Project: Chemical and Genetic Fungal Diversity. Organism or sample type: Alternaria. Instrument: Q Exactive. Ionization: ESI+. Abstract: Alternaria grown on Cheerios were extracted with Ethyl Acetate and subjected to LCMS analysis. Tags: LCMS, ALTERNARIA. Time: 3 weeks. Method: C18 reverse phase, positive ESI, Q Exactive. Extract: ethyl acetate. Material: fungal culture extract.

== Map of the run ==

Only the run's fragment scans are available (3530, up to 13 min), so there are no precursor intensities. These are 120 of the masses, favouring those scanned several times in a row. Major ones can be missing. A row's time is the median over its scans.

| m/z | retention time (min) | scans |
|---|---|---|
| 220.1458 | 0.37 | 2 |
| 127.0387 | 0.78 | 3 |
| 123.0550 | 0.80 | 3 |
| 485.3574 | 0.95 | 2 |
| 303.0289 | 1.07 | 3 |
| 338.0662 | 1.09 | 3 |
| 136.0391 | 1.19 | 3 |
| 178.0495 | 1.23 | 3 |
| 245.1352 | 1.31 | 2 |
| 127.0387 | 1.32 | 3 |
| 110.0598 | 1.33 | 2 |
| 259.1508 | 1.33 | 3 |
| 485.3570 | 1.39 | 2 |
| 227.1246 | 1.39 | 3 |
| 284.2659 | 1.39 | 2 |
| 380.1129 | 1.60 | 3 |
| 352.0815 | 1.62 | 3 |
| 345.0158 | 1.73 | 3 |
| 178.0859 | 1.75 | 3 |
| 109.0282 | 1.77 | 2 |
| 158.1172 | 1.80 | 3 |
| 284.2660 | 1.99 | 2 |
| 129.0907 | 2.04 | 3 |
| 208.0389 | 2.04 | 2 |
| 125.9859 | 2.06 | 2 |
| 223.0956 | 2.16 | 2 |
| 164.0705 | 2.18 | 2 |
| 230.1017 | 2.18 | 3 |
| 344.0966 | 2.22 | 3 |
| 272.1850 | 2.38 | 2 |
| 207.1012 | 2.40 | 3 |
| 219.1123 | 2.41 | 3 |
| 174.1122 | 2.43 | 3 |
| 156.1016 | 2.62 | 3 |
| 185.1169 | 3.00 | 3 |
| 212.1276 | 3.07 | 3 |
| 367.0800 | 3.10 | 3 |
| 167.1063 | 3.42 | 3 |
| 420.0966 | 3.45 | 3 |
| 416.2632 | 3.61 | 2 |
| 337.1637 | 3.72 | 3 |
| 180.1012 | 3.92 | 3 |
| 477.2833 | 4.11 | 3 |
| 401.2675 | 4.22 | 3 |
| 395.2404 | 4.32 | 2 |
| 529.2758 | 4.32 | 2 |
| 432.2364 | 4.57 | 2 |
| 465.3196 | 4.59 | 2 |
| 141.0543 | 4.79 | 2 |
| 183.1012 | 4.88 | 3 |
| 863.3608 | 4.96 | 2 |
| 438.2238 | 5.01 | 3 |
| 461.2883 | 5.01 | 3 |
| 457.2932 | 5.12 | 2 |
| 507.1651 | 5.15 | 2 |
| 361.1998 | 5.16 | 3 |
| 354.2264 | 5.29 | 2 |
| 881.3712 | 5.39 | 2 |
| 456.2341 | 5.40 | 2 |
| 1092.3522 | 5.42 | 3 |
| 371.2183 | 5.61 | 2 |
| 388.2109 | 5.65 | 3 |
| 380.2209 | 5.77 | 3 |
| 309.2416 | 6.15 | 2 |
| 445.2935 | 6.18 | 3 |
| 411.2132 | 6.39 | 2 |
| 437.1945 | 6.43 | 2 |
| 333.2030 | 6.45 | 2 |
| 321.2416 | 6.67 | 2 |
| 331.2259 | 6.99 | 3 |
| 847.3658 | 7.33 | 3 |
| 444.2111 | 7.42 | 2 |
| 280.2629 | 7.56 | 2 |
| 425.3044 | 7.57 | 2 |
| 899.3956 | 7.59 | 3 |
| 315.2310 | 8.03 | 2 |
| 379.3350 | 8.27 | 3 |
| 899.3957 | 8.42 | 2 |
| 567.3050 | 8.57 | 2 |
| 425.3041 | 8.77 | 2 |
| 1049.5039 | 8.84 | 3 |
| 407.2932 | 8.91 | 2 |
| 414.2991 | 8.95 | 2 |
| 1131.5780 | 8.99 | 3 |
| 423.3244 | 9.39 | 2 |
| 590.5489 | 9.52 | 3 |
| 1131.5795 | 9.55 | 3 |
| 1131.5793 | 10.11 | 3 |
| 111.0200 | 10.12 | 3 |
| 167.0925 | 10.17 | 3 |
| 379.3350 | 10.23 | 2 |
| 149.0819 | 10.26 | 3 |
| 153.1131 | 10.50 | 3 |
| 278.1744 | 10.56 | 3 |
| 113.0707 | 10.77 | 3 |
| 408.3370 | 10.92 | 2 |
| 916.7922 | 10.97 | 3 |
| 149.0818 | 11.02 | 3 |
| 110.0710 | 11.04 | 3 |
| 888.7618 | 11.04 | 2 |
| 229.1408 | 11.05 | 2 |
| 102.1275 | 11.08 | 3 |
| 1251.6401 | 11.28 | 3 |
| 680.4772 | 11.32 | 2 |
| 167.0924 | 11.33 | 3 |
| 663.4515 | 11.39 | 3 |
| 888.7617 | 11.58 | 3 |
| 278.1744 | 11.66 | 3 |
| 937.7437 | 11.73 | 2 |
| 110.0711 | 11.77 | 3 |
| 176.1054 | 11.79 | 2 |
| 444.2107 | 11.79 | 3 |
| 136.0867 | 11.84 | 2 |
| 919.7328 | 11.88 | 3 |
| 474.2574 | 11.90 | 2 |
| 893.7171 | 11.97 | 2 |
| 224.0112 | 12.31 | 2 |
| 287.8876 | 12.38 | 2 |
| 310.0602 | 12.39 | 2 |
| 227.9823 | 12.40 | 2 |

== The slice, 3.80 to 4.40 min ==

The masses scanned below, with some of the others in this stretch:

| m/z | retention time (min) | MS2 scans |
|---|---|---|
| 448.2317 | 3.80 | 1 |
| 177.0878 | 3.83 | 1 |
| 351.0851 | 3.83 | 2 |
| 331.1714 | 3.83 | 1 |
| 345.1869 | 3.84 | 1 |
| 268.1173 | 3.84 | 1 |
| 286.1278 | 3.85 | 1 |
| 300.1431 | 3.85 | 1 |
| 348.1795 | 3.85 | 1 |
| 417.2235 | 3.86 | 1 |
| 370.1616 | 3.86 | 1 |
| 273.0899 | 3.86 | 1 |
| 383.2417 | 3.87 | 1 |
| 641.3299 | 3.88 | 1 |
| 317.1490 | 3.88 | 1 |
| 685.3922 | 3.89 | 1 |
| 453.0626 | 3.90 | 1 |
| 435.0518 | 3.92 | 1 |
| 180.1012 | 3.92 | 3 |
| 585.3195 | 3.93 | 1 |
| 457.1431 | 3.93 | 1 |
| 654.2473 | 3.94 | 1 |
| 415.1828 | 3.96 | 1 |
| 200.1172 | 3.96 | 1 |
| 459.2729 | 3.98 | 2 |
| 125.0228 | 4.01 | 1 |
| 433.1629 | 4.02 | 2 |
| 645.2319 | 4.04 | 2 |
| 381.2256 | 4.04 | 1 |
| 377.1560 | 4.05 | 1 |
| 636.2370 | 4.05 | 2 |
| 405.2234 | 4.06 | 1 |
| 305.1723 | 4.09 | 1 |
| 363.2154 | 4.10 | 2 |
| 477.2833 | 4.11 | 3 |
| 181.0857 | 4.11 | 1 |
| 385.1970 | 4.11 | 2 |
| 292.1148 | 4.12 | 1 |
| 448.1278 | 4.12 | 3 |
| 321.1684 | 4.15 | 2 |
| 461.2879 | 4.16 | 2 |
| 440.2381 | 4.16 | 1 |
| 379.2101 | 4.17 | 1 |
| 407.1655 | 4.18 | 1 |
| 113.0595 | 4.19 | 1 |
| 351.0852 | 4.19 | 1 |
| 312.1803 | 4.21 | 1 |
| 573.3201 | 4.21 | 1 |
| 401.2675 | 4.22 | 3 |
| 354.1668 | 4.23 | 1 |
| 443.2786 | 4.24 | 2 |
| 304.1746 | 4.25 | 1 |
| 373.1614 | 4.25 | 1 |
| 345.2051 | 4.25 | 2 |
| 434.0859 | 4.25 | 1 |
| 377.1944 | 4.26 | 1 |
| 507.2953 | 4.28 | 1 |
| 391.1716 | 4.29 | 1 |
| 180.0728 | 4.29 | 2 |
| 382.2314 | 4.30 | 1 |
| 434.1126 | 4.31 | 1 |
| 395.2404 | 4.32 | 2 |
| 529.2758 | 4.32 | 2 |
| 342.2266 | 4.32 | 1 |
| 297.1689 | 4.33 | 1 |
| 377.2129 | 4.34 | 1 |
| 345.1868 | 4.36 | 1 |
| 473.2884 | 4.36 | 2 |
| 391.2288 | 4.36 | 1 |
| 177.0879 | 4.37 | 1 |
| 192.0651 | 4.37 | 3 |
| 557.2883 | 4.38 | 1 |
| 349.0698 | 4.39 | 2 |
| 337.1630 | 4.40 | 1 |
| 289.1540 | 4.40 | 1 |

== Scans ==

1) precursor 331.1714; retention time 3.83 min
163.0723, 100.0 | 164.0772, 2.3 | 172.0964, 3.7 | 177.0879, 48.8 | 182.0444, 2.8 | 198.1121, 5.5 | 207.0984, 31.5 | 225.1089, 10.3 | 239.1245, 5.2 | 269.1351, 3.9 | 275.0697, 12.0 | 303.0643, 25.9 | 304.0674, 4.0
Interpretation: Fragments: 239.1245 C9H15N6O2+, 225.1089 C8H13N6O2+, 177.0879 C7H9N6+, 163.0723 C6H7N6+. Best ion formula, uncertain: C12H23N6O5+.
Chance of each structure:
COCN(COC)c1nc(NC=O)nc(N(COC)COC)n1 as [M+H]+ 8%
COCN(CO)c1nc(N(CO)COC)nc(N(CO)COC)n1 as [M+H-H2O]+ 6%
COCN(CO)c1nc(N(CO)CO)nc(N(COC)COC)n1 as [M+H-H2O]+ 3%
not listed 83%

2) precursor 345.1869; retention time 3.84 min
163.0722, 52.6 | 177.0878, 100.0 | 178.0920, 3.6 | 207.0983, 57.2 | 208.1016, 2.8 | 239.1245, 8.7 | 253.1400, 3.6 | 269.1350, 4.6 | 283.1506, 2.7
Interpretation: No annotation.

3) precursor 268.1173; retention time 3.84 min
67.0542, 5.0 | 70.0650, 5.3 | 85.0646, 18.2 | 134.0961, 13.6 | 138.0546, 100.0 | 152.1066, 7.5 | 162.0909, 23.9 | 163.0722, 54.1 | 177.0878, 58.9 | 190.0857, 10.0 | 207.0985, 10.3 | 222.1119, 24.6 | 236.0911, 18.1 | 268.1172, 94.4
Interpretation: Assigned ions: 222.1119 C12H16NO3+, 138.0546 C7H8NO2+. Best ion formula, uncertain: C13H18NO5+.

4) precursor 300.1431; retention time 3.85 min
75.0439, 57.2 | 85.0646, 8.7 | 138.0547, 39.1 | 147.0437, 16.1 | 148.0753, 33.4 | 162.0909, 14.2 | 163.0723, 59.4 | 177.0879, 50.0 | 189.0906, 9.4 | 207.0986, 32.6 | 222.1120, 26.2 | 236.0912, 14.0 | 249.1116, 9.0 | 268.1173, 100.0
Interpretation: Assigned product ions: 268.1173 C13H18NO5+, 138.0547 C7H8NO2+, 75.0439 C3H7O2+. Best ion formula, uncertain: C14H22NO6+.
Chance of each structure for C14H21NO6 [M+H]+:
C=C1C(=O)N(C)C(C(=O)OC)CC1(O)C(CC)C(=O)OC 10%
not listed 90%

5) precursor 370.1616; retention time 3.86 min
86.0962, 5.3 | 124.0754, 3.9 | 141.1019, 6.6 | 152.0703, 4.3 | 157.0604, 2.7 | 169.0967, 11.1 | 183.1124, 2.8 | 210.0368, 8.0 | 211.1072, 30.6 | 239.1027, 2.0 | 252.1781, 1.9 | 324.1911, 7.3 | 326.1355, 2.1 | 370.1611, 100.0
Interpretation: Best ion formula, uncertain: C19H25NNaO5+. This scan alone may not settle the call.

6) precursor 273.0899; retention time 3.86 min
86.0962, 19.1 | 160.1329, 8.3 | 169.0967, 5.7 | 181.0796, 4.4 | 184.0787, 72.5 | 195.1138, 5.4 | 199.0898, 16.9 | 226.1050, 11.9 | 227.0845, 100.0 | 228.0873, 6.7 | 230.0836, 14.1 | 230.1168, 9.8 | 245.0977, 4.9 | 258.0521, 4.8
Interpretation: Fragments: 227.0845 C10H15N2O2S+, 184.0787 C9H14NOS+, 86.0962 C5H12N+. Ion C11H17N2O4S+, likely [M+H]+ of C11H16N2O4S; structure open.

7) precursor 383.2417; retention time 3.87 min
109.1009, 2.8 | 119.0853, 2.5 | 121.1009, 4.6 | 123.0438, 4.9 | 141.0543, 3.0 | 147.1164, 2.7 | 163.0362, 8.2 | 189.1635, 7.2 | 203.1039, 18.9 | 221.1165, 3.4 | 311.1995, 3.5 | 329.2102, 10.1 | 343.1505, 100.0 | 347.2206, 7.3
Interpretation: Fragments: 347.2206 C21H31O4+, 329.2102 C21H29O3+, 189.1635 C14H21+. Ion C21H35O6+, likely [M+H]+ of C21H34O6; structure open. Some main peaks are unassigned, so the spectrum may be mixed.

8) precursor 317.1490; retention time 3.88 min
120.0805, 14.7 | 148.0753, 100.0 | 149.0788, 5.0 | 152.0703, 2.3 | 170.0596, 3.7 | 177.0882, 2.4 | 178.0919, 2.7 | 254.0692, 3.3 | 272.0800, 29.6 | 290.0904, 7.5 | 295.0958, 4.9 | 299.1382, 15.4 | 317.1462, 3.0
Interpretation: Fragment formulas: 299.1382 C17H19N2O3+, 148.0753 C9H10NO+, 120.0805 C8H10N+. Best ion formula, uncertain: C17H21N2O4+.

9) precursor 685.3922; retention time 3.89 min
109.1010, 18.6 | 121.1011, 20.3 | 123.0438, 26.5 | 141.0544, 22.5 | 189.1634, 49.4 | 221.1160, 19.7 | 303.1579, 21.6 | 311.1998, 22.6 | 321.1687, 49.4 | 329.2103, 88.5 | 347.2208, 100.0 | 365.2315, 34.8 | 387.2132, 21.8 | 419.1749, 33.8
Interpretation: By mass alone: 141.0544 C7H9O3+, 123.0438 C7H7O2+, 121.1011 C9H13+, 109.1010 C8H13+.

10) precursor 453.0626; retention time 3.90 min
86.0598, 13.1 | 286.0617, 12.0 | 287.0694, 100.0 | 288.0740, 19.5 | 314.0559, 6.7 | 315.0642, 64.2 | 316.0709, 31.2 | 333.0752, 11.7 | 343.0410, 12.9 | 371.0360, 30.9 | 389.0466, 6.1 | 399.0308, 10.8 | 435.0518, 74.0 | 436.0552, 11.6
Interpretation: Ion C23H17O8S+, likely [M+H]+ of C23H16O8S; structure open.

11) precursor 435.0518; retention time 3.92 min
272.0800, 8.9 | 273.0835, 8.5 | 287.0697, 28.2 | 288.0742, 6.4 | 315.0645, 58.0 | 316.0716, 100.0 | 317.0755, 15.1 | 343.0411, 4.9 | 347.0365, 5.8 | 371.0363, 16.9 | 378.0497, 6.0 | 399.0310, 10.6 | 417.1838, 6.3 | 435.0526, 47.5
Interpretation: Comes out with scan 10, and together they fit one molecule, C23H16O8S, as [M+H]+ there and [M+H-H2O]+ here. That would make the ion C23H15O7S+.

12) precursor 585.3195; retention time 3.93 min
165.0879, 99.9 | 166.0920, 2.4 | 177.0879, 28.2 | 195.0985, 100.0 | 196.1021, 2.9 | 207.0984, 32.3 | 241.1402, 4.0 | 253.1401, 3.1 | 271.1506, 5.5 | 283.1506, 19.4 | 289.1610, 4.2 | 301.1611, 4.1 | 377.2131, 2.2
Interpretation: Not annotated.

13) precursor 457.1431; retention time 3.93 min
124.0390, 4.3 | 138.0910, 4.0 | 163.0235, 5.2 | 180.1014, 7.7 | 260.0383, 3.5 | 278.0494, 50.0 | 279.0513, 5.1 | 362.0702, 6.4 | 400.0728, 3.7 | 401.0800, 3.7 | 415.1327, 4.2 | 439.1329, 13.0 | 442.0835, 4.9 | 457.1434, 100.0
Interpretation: Formula candidates: C19H25N2O11+ 0.51. Top candidate: [M+H]+ of C19H24N2O11. Under C19H25N2O11+: assigned product ions: 439.1329 C19H23N2O10+, 362.0702 C13H16NO11+, 278.0494 C9H12NO9+, 180.1014 C10H14NO2+, 163.0235 C5H7O6+, 124.0390 C6H6NO2+. Mass differences fit H2O to 439.1329.

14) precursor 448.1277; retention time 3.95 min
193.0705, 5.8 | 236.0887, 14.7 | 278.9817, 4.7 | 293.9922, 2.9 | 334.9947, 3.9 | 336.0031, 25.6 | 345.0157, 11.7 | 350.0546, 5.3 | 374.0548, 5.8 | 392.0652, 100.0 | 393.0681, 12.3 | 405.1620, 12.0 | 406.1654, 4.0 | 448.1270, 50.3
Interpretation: Formula candidates: C18H28NO8P2+ 0.35. Mass differences fit C4H8 to 392.0652.

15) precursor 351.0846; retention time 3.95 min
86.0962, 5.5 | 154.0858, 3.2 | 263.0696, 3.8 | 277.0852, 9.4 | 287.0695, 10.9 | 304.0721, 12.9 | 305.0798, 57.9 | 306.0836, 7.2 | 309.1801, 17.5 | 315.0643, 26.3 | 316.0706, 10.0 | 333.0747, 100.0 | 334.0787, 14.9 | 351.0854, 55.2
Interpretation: Assigned product ions: 333.0747 C20H13O5+, 315.0643 C20H11O4+, 305.0798 C19H13O4+, 287.0695 C19H11O3+. Ion C20H15O6+, likely [M+H]+ of C20H14O6; structure open.
Chance of each structure for C20H14O6 [M+H]+:
4,7,8,9,10-pentahydroxy-8,9-dihydro-7H-perylen-3-one, O=C1C=Cc2c3ccc(O)c4c3c(c3ccc(O)c1c23)C(O)C(O)C4O 23%
Stemphyltoxin II, O=C1CCC2(O)c3c(ccc(O)c31)-c1ccc(O)c3c1C2C1OC1C3=O 20%
Alteichin, O=C1CC(O)C2c3c(ccc(O)c31)-c1ccc(O)c3c1C2(O)C=CC3=O 16%
not listed 41%

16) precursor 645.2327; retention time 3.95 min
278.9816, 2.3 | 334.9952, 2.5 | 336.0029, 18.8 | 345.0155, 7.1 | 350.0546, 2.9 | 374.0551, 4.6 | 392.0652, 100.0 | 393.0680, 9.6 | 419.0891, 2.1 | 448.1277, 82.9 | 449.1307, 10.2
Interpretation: Best ion formula, uncertain: C33H39O13+. The selected precursor is its M+2 isotope peak.

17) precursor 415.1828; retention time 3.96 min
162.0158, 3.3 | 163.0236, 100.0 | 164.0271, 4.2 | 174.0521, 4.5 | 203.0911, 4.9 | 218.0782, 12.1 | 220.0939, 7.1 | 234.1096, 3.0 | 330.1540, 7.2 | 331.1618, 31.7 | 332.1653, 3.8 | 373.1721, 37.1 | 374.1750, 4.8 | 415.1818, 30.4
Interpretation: Ion C20H28N2NaO6+, likely [M+Na]+ of C20H28N2O6; structure open. Another ion of the same compound would help confirm this.

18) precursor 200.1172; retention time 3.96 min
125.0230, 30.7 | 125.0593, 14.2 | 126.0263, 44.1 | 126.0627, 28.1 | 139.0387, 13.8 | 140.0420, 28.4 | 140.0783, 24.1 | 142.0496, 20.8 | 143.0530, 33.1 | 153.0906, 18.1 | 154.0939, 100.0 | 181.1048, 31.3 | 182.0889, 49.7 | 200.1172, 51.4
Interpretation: By mass alone: 142.0496 C6H8NO3+, 125.0593 C7H9O2+.

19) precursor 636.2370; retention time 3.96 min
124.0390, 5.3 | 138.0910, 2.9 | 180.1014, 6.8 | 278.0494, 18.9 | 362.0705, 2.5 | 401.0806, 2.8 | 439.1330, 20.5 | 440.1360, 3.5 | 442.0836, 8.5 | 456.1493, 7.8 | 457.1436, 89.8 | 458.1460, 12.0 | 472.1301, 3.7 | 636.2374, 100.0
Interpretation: Formula candidates: C25H44NNaO14P+ 0.08. By mass alone: 124.0390 C6H6NO2+.

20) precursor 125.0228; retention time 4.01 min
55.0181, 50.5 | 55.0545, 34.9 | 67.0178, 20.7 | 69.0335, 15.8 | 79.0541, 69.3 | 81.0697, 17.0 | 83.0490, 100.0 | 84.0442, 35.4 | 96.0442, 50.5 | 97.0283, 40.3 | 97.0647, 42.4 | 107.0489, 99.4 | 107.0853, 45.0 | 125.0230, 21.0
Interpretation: Mass differences fit CO to 97.0283. By mass alone: 97.0283 C5H5O2+, 69.0335 C4H5O+, 67.0178 C4H3O+, 55.0181 C3H3O+.

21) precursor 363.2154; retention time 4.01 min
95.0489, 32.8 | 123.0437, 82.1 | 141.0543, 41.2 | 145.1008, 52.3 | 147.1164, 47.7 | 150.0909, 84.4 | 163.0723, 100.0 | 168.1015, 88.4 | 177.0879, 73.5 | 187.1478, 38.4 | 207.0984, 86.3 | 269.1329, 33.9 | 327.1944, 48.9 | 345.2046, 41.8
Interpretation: Peaks explained: 327.1944 C21H27O3+, 145.1008 C11H13+, 123.0437 C7H7O2+. Ion C21H31O5+, likely [M+H]+ of C21H30O5; structure open.

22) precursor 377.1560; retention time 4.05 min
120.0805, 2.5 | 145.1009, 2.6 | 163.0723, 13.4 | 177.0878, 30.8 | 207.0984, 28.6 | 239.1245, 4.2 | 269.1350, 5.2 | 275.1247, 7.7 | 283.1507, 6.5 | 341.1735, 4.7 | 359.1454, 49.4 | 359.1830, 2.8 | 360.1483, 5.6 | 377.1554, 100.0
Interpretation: Fragment formulas: 359.1454 C18H24NaO6+, 207.0984 C10H16NaO3+, 177.0878 C9H14NaO2+, 163.0723 C8H12NaO2+. Ion C18H26NaO7+, likely [M+Na]+ of C18H26O7; structure open.

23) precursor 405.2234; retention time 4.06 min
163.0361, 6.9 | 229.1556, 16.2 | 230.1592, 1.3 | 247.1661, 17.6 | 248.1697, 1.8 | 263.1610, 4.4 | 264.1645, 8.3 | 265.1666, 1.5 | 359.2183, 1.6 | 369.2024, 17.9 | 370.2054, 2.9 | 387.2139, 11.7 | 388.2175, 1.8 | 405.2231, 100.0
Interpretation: Assigned ions: 247.1661 C14H24NaO2+, 229.1556 C14H22NaO+. Ion C21H34NaO6+, likely [M+Na]+ of C21H34O6; structure open.

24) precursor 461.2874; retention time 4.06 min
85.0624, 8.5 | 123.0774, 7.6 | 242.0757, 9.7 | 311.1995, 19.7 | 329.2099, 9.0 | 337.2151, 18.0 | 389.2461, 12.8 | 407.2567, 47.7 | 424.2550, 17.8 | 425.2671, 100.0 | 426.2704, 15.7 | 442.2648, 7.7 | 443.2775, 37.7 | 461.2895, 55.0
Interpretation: The ion is C27H41O6+. This scan alone may not settle the call.

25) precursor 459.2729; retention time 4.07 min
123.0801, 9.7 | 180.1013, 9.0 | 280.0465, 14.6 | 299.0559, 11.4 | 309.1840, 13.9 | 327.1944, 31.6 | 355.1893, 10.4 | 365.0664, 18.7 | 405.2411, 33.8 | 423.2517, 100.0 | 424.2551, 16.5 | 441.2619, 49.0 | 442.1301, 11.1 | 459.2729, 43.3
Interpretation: Ion C27H39O6+, likely [M+H]+ of C27H38O6; structure open. Class: Steroids and steroid derivatives.

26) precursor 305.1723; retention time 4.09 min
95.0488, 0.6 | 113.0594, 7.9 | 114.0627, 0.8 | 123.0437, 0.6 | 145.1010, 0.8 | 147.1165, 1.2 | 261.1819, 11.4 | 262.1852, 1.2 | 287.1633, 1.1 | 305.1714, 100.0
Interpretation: Best ion formula, uncertain: C16H26NaO4+.

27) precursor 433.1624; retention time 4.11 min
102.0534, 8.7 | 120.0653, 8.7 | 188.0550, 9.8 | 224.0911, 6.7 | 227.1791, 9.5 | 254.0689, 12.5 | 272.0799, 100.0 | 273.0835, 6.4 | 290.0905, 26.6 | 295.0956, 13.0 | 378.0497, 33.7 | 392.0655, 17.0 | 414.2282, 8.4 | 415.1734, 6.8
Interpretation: By mass alone: 120.0653 C4H10NO3+.

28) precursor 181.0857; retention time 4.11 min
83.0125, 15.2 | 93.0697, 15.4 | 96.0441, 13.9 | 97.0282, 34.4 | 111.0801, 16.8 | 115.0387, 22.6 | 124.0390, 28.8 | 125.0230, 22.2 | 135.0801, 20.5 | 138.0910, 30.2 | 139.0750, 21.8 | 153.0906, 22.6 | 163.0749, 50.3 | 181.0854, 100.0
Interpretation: Mass differences fit H2O to 163.0749, CO to 153.0906, C2H2O to 139.0750, C4H8 to 125.0230. By mass alone: 135.0801 C9H11O+, 125.0230 C6H5O3+, 124.0390 C6H6NO2+, 115.0387 C5H7O3+, 97.0282 C5H5O2+.

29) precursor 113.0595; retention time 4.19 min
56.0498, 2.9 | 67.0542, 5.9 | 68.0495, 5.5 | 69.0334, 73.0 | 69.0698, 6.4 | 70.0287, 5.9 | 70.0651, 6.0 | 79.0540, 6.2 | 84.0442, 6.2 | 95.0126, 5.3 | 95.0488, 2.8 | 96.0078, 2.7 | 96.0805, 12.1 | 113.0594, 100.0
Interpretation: Peaks explained: 69.0698 C5H9+, 69.0334 C4H5O+, 67.0542 C5H7+. The ion is C6H9O2+. May be an in-source fragment.

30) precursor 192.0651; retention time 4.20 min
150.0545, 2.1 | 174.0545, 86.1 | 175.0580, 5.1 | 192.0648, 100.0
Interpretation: The ion is C10H10NO3+.

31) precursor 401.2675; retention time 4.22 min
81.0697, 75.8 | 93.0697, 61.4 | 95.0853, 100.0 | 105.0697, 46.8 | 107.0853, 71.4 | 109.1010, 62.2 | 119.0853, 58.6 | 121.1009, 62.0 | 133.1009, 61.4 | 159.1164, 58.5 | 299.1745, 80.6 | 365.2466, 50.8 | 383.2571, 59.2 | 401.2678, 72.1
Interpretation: The ion is C25H37O4+.

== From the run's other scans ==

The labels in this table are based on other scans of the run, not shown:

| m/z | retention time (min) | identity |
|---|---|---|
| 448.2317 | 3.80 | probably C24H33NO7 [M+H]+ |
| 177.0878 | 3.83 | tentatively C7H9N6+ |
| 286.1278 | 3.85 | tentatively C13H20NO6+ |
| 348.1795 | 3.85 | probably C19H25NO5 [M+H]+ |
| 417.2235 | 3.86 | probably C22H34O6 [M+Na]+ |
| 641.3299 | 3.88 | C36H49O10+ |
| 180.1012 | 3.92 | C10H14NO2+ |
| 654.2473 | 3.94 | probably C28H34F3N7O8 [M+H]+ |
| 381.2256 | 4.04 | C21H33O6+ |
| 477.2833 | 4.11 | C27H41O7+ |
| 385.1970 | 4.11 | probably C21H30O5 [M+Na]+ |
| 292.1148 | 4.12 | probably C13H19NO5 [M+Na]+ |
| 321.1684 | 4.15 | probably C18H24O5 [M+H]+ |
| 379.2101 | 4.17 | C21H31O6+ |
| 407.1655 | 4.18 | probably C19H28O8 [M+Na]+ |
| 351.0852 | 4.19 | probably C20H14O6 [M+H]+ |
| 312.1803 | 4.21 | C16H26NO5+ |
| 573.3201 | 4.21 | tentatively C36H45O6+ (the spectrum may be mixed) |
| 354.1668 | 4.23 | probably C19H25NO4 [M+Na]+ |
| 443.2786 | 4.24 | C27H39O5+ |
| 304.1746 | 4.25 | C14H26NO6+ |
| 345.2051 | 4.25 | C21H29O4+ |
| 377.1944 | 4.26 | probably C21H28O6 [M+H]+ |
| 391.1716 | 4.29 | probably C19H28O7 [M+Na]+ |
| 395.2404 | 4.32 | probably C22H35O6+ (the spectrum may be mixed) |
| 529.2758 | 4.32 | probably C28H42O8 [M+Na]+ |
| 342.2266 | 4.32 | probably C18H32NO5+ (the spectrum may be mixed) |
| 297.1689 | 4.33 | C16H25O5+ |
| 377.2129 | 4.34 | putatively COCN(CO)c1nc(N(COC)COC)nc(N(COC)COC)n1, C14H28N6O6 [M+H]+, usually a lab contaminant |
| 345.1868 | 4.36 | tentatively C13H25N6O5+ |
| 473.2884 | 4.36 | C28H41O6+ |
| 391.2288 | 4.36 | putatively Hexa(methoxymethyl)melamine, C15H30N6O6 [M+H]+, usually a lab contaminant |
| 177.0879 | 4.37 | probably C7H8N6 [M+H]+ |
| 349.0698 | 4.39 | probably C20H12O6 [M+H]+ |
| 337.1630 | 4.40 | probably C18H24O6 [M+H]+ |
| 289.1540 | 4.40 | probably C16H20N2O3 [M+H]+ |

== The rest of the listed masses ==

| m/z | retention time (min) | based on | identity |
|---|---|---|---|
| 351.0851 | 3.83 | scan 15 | probably C20H14O6 [M+H]+ |
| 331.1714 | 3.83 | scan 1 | tentatively C12H23N6O5+ |
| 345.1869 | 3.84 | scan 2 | no label |
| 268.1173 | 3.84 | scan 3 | tentatively C13H18NO5+ |
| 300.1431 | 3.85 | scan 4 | tentatively C14H22NO6+ |
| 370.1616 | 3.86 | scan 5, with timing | probably [M+Na]+ of the molecule that gives 348.1795 (C19H25NO5) |
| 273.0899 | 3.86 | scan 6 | probably C11H16N2O4S [M+H]+ |
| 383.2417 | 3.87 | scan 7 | probably C21H34O6 [M+H]+ (the spectrum may be mixed) |
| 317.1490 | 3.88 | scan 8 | tentatively C17H21N2O4+ |
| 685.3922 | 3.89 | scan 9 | no label |
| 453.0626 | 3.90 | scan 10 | probably C23H16O8S [M+H]+ |
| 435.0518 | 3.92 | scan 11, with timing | probably [M+H-H2O]+ of the molecule that gives 453.0626 (C23H16O8S) |
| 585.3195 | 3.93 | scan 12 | no label |
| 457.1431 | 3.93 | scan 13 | no label |
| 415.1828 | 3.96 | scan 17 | probably C20H28N2O6 [M+Na]+ |
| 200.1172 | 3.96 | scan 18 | no label |
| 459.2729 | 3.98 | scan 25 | probably C27H38O6 [M+H]+ |
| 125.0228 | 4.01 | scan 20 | no label |
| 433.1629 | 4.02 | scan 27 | no label |
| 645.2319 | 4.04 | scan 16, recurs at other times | perhaps an isotope peak of C33H39O13+ (perhaps background, or a peak's tail) |
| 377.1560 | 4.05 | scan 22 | probably C18H26O7 [M+Na]+ |
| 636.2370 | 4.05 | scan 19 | no label |
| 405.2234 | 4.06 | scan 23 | probably C21H34O6 [M+Na]+ |
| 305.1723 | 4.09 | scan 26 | tentatively C16H26NaO4+ |
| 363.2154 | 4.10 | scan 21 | probably C21H30O5 [M+H]+ |
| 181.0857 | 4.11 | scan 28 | no label |
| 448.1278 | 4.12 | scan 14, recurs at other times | no label (perhaps background, or a peak's tail) |
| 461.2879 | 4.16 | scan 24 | probably C27H41O6+ |
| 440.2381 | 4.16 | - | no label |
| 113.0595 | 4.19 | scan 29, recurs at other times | C6H9O2+ (perhaps background, or a peak's tail) |
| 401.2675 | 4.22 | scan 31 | C25H37O4+ |
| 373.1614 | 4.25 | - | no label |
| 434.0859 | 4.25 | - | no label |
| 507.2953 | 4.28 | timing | probably [M+H]+ of the molecule that gives 529.2758 (C28H42O8) |
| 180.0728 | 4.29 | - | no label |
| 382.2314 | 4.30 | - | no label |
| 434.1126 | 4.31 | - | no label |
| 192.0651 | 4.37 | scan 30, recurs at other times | C10H10NO3+ (perhaps background, or a peak's tail) |
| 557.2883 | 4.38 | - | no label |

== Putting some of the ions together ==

- At 3.85 min, 2 masses probably come from one molecule, C19H25NO5: 348.1795 [M+H]+ and 370.1616 [M+Na]+.
- At 3.90 min, 2 masses probably come from one molecule, C23H16O8S: 453.0626 [M+H]+ and 435.0518 [M+H-H2O]+.
- At 4.32 min, 2 masses probably come from one molecule, C28H42O8: 529.2758 [M+Na]+ and 507.2953 [M+H]+.